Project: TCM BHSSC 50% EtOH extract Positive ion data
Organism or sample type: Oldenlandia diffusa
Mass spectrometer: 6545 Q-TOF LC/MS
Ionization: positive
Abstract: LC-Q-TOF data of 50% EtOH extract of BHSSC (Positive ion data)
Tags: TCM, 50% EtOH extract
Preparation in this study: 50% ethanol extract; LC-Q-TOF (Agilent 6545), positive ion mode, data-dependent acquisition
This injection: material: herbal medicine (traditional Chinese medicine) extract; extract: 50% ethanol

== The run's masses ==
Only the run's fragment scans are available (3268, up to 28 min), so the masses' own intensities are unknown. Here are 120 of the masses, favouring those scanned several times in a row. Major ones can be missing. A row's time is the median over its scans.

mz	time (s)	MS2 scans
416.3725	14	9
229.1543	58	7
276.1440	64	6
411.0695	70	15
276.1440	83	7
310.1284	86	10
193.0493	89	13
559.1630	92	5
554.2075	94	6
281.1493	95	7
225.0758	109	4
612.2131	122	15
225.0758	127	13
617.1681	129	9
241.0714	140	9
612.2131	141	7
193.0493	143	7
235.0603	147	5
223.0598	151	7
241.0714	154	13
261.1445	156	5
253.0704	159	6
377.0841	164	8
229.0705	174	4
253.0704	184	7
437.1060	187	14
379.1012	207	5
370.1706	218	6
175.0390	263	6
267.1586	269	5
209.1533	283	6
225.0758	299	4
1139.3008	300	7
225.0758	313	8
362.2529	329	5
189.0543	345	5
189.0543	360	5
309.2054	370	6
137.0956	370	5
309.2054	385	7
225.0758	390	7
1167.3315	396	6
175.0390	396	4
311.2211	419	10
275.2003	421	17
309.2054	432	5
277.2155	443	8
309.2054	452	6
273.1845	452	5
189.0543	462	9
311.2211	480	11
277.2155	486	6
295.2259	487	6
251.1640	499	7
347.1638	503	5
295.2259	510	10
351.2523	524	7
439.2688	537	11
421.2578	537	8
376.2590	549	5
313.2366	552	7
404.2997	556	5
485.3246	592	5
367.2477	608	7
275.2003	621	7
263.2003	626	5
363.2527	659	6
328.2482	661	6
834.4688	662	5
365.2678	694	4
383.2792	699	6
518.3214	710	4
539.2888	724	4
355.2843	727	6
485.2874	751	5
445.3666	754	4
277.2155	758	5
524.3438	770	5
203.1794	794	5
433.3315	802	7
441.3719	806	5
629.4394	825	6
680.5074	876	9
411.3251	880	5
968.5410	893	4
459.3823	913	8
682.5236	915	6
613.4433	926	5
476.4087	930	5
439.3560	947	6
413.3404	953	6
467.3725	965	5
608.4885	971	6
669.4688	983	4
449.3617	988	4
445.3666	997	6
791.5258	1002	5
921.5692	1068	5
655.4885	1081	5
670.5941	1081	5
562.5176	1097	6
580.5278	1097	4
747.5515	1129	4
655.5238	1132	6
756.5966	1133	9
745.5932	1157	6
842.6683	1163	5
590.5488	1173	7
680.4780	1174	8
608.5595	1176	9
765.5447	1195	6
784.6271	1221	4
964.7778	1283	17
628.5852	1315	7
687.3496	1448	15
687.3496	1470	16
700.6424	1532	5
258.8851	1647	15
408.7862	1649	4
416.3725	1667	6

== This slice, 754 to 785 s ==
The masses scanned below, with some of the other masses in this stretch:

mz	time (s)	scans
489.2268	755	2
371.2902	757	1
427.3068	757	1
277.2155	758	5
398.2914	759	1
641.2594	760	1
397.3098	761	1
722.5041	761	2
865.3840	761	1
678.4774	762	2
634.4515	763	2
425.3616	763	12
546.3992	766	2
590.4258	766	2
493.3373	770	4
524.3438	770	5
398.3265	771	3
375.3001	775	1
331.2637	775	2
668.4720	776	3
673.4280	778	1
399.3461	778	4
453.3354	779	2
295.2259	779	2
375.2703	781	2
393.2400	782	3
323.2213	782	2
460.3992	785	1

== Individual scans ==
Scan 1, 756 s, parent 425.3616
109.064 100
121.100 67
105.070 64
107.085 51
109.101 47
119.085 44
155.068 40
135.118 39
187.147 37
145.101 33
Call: Ion formula probably C26H49O4+. Confidence 0.59.
Peaks:
- m/z 105.070 C8H9+
- m/z 107.085 C8H11+
- m/z 109.064 C7H9O+
- m/z 109.101 C8H13+
- m/z 119.085 C9H11+
- m/z 187.147 C14H19+

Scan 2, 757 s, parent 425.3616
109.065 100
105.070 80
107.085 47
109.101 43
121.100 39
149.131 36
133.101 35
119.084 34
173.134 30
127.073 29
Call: Ion formula probably C26H49O4+. Confidence 0.57.
Peaks:
- m/z 105.070 C8H9+
- m/z 107.085 C8H11+
- m/z 109.065 C7H9O+
- m/z 109.101 C8H13+
- m/z 119.084 C9H11+
- m/z 149.131 C11H17+

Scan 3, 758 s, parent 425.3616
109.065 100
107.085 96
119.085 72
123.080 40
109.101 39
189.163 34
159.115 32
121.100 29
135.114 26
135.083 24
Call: C26H49O4+; most likely C26H48O4 as [M+H]+. No structure assigned. Confidence 0.90.
Peaks:
- m/z 107.085 C8H11+
- m/z 109.065 C7H9O+
- m/z 109.101 C8H13+
- m/z 119.085 C9H11+
- m/z 123.080 C8H11O+
- m/z 159.115 C12H15+
- m/z 189.163 C14H21+

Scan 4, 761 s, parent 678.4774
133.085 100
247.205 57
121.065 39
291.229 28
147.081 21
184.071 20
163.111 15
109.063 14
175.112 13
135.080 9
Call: C35H68NO11+; most likely C35H64O11 as [M+NH4]+. No structure assigned. Confidence 0.90. Likely class: Phenol ethers.
Peaks:
- m/z 121.065 C8H9O+
- m/z 135.080 C9H11O+
- m/z 163.111 C11H15O+
- m/z 247.205 C17H27O+
- m/z 291.229 C19H31O2+
Structure candidates for C35H64O11 [M+NH4]+, most likely first:
- CCCCCCCCCc1ccc(OCCOCCOCCOCCOCCOCCOCCOCCOCCOCCO)cc1: 0.45
- CCCCCCCCCc1ccccc1OCCOCCOCCOCCOCCOCCOCCOCCOCCOCCO: 0.06
- not listed: 0.49

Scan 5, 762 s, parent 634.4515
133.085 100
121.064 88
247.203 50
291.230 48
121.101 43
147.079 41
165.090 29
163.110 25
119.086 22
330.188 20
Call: [M+NH4]+ of C33H60O10; best candidate, uncertain: Nonoxynol-9, CCCCCCCCCc1ccc(OCCOCCOCCOCCOCCOCCOCCOCCOCCO)cc1. Confidence 0.62.
Peaks:
- m/z 119.086 C9H11+
- m/z 121.064 C8H9O+
- m/z 133.085 C6H13O3+
- m/z 163.110 C11H15O+
- m/z 165.090 C10H13O2+
- m/z 291.230 C19H31O2+
Structure candidates for C33H60O10 [M+NH4]+, most likely first:
- Nonoxynol-9, CCCCCCCCCc1ccc(OCCOCCOCCOCCOCCOCCOCCOCCOCCO)cc1: 0.62
- not listed: 0.38

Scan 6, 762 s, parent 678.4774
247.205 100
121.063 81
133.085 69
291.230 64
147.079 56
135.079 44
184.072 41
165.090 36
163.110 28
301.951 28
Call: Small ions: 165.090 C10H13O2+. No confident formula. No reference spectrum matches.

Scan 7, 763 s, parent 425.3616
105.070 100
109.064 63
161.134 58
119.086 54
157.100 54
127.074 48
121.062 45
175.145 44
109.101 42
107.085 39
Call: Ion formula probably C26H49O4+.

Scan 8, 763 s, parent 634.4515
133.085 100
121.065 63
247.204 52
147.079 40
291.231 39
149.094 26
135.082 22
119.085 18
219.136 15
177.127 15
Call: [M+NH4]+ of C33H60O10; best candidate, uncertain: Nonoxynol-9, CCCCCCCCCc1ccc(OCCOCCOCCOCCOCCOCCOCCOCCOCCO)cc1. Confidence 0.62.
Peaks:
- m/z 119.085 C9H11+
- m/z 121.065 C8H9O+
- m/z 133.085 C6H13O3+
- m/z 147.079 C10H11O+
- m/z 177.127 C12H17O+
- m/z 219.136 C14H19O2+
- m/z 247.204 C17H27O+
- m/z 291.231 C19H31O2+
Structure candidates for C33H60O10 [M+NH4]+, most likely first:
- Nonoxynol-9, CCCCCCCCCc1ccc(OCCOCCOCCOCCOCCOCCOCCOCCOCCO)cc1: 0.62
- not listed: 0.38

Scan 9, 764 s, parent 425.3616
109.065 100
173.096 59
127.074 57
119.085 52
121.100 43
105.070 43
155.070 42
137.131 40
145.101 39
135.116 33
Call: Ion formula probably C26H49O4+. Confidence 0.57.
Peaks:
- m/z 105.070 C8H9+
- m/z 109.065 C7H9O+
- m/z 119.085 C9H11+
- m/z 135.116 C10H15+
- m/z 137.131 C10H17+
- m/z 145.101 C11H13+
- m/z 155.070 C8H11O3+
- m/z 173.096 C12H13O+

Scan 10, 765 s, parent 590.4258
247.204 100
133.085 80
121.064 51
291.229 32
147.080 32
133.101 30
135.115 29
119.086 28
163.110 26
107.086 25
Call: Small ions: 121.064 C8H9O+. No confident formula. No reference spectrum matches.

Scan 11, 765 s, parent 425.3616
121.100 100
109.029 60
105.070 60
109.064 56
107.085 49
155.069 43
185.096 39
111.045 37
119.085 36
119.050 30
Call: Ion formula probably C26H49O4+. Confidence 0.86.
Peaks:
- m/z 105.070 C8H9+
- m/z 107.085 C8H11+
- m/z 109.029 C6H5O2+
- m/z 109.064 C7H9O+
- m/z 119.085 C9H11+
- m/z 155.069 C8H11O3+

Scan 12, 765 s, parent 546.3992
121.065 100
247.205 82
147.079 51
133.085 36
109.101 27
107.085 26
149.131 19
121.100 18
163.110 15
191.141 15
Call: Small ions: 149.131 C11H17+, 121.065 C8H9O+, 109.101 C8H13+, 107.085 C8H11+. No confident formula. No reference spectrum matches.

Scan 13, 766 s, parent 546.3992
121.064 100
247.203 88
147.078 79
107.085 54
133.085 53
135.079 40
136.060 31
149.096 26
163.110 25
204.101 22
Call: Small ions: 107.085 C8H11+. No confident formula. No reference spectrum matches.

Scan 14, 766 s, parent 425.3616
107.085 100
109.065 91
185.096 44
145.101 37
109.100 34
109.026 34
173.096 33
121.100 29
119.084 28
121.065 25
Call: Ion formula probably C26H49O4+. Confidence 0.59.
Peaks:
- m/z 107.085 C8H11+
- m/z 109.065 C7H9O+
- m/z 109.100 C8H13+
- m/z 119.084 C9H11+
- m/z 121.065 C8H9O+
- m/z 145.101 C11H13+

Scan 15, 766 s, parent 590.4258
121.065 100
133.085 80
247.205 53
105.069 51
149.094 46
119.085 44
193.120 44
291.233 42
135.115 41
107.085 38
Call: Ion formula probably C31H60NO9+. The call may need more than this one scan.

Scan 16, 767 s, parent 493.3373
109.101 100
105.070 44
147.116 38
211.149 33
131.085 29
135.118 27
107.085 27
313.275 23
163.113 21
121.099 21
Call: Small ions: 147.116 C11H15+, 131.085 C10H11+, 109.101 C8H13+, 107.085 C8H11+, 105.070 C8H9+. No confident formula. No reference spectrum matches.

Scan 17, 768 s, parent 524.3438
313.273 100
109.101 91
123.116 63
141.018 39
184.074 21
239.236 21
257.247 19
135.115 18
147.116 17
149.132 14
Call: Small ions: 149.132 C11H17+, 147.116 C11H15+, 141.018 C6H5O4+, 123.116 C9H15+. No confident formula. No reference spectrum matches.

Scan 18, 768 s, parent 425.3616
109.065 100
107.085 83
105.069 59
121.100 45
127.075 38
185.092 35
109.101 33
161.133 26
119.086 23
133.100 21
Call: Ion formula probably C26H49O4+. Confidence 0.81.
Peaks:
- m/z 105.069 C8H9+
- m/z 107.085 C8H11+
- m/z 109.065 C7H9O+
- m/z 109.101 C8H13+
- m/z 119.086 C9H11+
- m/z 127.075 C7H11O2+

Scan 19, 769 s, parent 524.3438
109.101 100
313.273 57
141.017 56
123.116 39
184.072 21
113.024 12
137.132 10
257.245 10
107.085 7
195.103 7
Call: Small ions: 137.132 C10H17+, 123.116 C9H15+, 109.101 C8H13+, 107.085 C8H11+. No confident formula. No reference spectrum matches.

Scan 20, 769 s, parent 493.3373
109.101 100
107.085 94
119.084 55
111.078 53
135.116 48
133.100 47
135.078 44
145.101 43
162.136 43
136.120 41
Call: Small ions: 145.101 C11H13+, 135.116 C10H15+, 109.101 C8H13+, 107.085 C8H11+. No confident formula. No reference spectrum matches.

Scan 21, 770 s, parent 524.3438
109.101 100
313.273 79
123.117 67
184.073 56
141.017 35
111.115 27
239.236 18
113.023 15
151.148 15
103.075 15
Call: Small ions: 109.101 C8H13+, 103.075 C5H11O2+. No confident formula. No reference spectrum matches.

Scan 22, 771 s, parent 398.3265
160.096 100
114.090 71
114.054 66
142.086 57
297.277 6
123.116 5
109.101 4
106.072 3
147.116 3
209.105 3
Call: Ion formula C23H44NO4+; adduct and structure open. Confidence 1.00. Likely class: Carboxylic acids and derivatives.
Peaks:
- m/z 114.054 C5H8NO2+
- m/z 114.090 C6H12NO+
- m/z 123.116 C9H15+
- m/z 142.086 C7H12NO2+
- m/z 160.096 C7H14NO3+
- m/z 297.277 C19H37O2+

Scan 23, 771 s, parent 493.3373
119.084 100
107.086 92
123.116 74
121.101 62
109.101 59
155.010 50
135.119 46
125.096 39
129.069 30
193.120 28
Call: Small ions: 129.069 C10H9+, 125.096 C8H13O+, 123.116 C9H15+, 109.101 C8H13+. No confident formula. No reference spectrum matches.

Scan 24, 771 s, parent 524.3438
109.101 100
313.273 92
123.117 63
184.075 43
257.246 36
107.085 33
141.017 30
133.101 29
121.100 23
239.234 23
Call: Small ions: 109.101 C8H13+, 107.085 C8H11+. No confident formula. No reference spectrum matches.

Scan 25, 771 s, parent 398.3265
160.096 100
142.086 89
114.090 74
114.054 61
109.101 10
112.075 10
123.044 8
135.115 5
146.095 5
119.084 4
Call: Ion formula C23H44NO4+; adduct and structure open. Confidence 1.00.
Peaks:
- m/z 109.101 C8H13+
- m/z 112.075 C6H10NO+
- m/z 114.054 C5H8NO2+
- m/z 114.090 C6H12NO+
- m/z 123.044 C7H7O2+
- m/z 142.086 C7H12NO2+
- m/z 146.095 C10H12N+
- m/z 160.096 C7H14NO3+

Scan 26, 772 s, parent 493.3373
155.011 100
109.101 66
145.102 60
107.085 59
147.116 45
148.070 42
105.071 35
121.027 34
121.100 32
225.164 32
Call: Small ions: 147.116 C11H15+, 109.101 C8H13+, 107.085 C8H11+. No confident formula. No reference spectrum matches.

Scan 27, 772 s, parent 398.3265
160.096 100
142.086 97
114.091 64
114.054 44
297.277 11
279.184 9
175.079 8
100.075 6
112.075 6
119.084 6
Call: Ion formula C23H44NO4+; adduct and structure open. Confidence 1.00.
Peaks:
- m/z 100.075 C5H10NO+
- m/z 112.075 C6H10NO+
- m/z 114.054 C5H8NO2+
- m/z 114.091 C6H12NO+
- m/z 119.084 C9H11+
- m/z 142.086 C7H12NO2+
- m/z 160.096 C7H14NO3+
- m/z 297.277 C19H37O2+

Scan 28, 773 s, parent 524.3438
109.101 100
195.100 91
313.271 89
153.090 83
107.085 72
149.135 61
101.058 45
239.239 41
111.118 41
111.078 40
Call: Small ions: 107.085 C8H11+. No confident formula. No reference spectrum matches.

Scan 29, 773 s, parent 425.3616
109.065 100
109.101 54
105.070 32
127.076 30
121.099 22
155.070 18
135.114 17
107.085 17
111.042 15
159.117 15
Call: Ion formula probably C26H49O4+. Confidence 0.81.
Peaks:
- m/z 105.070 C8H9+
- m/z 107.085 C8H11+
- m/z 109.065 C7H9O+
- m/z 109.101 C8H13+
- m/z 155.070 C8H11O3+

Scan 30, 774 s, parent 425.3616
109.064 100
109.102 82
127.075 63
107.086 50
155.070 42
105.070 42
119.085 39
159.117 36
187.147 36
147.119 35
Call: Ion formula probably C26H49O4+. Confidence 0.85.
Peaks:
- m/z 105.070 C8H9+
- m/z 107.086 C8H11+
- m/z 109.064 C7H9O+
- m/z 109.102 C8H13+
- m/z 119.085 C9H11+
- m/z 127.075 C7H11O2+
- m/z 155.070 C8H11O3+
- m/z 187.147 C14H19+
Structure candidates for C26H48O4 [M+H]+, most likely first:
- DINCH, CC(C)CCCCCCOC(=O)C1CCCCC1C(=O)OCCCCCCC(C)C: 0.16
- CC(C)(CO)CCCCC1CCC(C=CC2CCC(CCCCC(C)(C)CO)O2)O1: 0.05
- CC(C)(CO)CCCC1CCCC(C=CC2CCCC(CCCC(C)(C)CO)O2)O1: 0.04
- not listed: 0.75

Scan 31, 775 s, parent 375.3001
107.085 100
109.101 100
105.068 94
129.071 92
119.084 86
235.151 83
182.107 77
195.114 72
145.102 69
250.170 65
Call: Small ions: 119.084 C9H11+, 109.101 C8H13+, 107.085 C8H11+. No confident formula. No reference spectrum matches.

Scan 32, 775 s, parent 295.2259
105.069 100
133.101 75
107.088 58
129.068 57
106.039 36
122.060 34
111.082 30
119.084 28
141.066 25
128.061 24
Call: Ion formula probably C18H31O3+. Some main peaks are unassigned, so the spectrum may be mixed.

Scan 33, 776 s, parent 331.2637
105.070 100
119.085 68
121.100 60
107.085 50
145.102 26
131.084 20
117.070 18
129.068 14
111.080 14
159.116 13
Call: Ion formula probably C22H35O2+. Confidence 0.77.
Peaks:
- m/z 105.070 C8H9+
- m/z 107.085 C8H11+
- m/z 111.080 C7H11O+
- m/z 117.070 C9H9+
- m/z 119.085 C9H11+
- m/z 131.084 C10H11+
- m/z 159.116 C12H15+

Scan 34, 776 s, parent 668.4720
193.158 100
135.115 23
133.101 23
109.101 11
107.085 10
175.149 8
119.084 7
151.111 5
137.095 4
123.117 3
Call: Small ions: 109.101 C8H13+, 107.085 C8H11+. No confident formula. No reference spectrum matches.

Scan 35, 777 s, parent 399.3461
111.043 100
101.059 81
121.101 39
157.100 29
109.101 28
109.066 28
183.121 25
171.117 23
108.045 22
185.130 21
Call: C24H47O4+; most likely C24H46O4 as [M+H]+. No structure assigned. Confidence 0.81.
Peaks:
- m/z 101.059 C5H9O2+
- m/z 109.101 C8H13+
- m/z 111.043 C6H7O2+
- m/z 157.100 C12H13+
- m/z 171.117 C13H15+
Structure candidates for C24H46O4 [M+H]+, most likely first:
- bis(7-methyloctyl) hexanedioate, CC(C)CCCCCCOC(=O)CCCCC(=O)OCCCCCCC(C)C: 0.15
- 6-octadecoxy-6-oxohexanoic acid, CCCCCCCCCCCCCCCCCCOC(=O)CCCCC(=O)O: 0.05
- dinonyl hexanedioate, CCCCCCCCCOC(=O)CCCCC(=O)OCCCCCCCCC: 0.05
- 6-O-decyl 1-O-octyl hexanedioate, CCCCCCCCCCOC(=O)CCCCC(=O)OCCCCCCCC: 0.04
- not listed: 0.71

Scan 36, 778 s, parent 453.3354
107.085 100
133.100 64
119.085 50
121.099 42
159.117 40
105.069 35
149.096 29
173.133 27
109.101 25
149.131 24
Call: Ion formula C30H45O3+; adduct and structure open. Confidence 1.00.
Peaks:
- m/z 105.069 C8H9+
- m/z 107.085 C8H11+
- m/z 109.101 C8H13+
- m/z 119.085 C9H11+
- m/z 149.131 C11H17+

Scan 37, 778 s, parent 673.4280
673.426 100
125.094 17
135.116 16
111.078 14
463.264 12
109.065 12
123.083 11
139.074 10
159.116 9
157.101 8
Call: Small ions: 159.116 C12H15+, 157.101 C12H13+, 135.116 C10H15+. No confident formula. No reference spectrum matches.

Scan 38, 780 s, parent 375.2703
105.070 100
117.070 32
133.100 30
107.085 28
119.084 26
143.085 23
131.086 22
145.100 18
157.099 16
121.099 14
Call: Small ions: 145.100 C11H13+, 143.085 C11H11+, 107.085 C8H11+, 105.070 C8H9+. No confident formula. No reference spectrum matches.

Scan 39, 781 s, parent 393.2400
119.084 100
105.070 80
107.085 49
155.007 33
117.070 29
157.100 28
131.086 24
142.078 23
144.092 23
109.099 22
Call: Small ions: 157.100 C12H13+, 107.085 C8H11+. No confident formula. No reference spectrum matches.

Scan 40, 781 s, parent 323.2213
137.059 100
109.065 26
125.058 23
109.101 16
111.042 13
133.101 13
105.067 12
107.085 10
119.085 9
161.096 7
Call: C19H31O4+; most likely C19H30O4 as [M+H]+. No structure assigned. Confidence 0.77.
Peaks:
- m/z 107.085 C8H11+
- m/z 109.065 C7H9O+
- m/z 109.101 C8H13+
- m/z 119.085 C9H11+
- m/z 125.058 C7H9O2+
- m/z 137.059 C8H9O2+
- m/z 161.096 C11H13O+
Structure candidates for C19H30O4 [M+H]+, most likely first:
- Rapanone, CCCCCCCCCCCCCC1=C(O)C(=O)C=C(O)C1=O: 0.32
- not listed: 0.68

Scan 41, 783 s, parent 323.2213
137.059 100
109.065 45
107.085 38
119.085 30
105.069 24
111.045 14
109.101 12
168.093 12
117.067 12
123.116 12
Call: Ion formula C19H31O4+; adduct and structure open. Confidence 0.93.
Peaks:
- m/z 105.069 C8H9+
- m/z 107.085 C8H11+
- m/z 109.065 C7H9O+
- m/z 109.101 C8H13+
- m/z 119.085 C9H11+
- m/z 123.116 C9H15+
- m/z 137.059 C8H9O2+
- m/z 168.093 C13H12+•
Structure candidates for C19H30O4 [M+H]+, most likely first:
- Rapanone, CCCCCCCCCCCCCC1=C(O)C(=O)C=C(O)C1=O: 0.24
- not listed: 0.76

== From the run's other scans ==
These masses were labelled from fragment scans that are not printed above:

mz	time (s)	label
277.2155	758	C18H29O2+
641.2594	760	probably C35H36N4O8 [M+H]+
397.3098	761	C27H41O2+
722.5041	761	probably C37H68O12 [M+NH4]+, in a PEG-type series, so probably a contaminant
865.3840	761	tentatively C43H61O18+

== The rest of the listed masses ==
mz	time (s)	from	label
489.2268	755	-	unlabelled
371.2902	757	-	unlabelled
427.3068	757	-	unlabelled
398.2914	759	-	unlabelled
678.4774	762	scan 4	probably C35H64O11 [M+NH4]+, in a PEG-type series, so probably a contaminant
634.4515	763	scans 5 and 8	tentatively Nonoxynol-9, C33H60O10 [M+NH4]+, usually a lab contaminant
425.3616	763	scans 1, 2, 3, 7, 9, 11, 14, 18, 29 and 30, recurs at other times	probably C26H48O4 [M+H]+ (perhaps background, or a peak's tail)
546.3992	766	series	probably a PEG-type polymer or detergent, one of a series with steps of C2H4O
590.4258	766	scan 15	tentatively C31H60NO9+, in a PEG-type series, so probably a contaminant
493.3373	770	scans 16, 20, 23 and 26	unlabelled
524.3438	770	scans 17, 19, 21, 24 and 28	unlabelled
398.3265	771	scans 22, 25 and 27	C23H44NO4+
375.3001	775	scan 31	unlabelled
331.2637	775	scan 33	tentatively C22H35O2+
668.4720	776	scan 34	unlabelled
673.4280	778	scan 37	unlabelled
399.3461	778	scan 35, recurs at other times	probably C24H46O4 [M+H]+ (perhaps background, or a peak's tail)
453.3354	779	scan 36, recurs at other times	C30H45O3+ (perhaps background, or a peak's tail)
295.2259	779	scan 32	tentatively C18H31O3+ (the spectrum may be mixed)
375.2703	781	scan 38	unlabelled
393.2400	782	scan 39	unlabelled
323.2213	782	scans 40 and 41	probably C19H30O4 [M+H]+
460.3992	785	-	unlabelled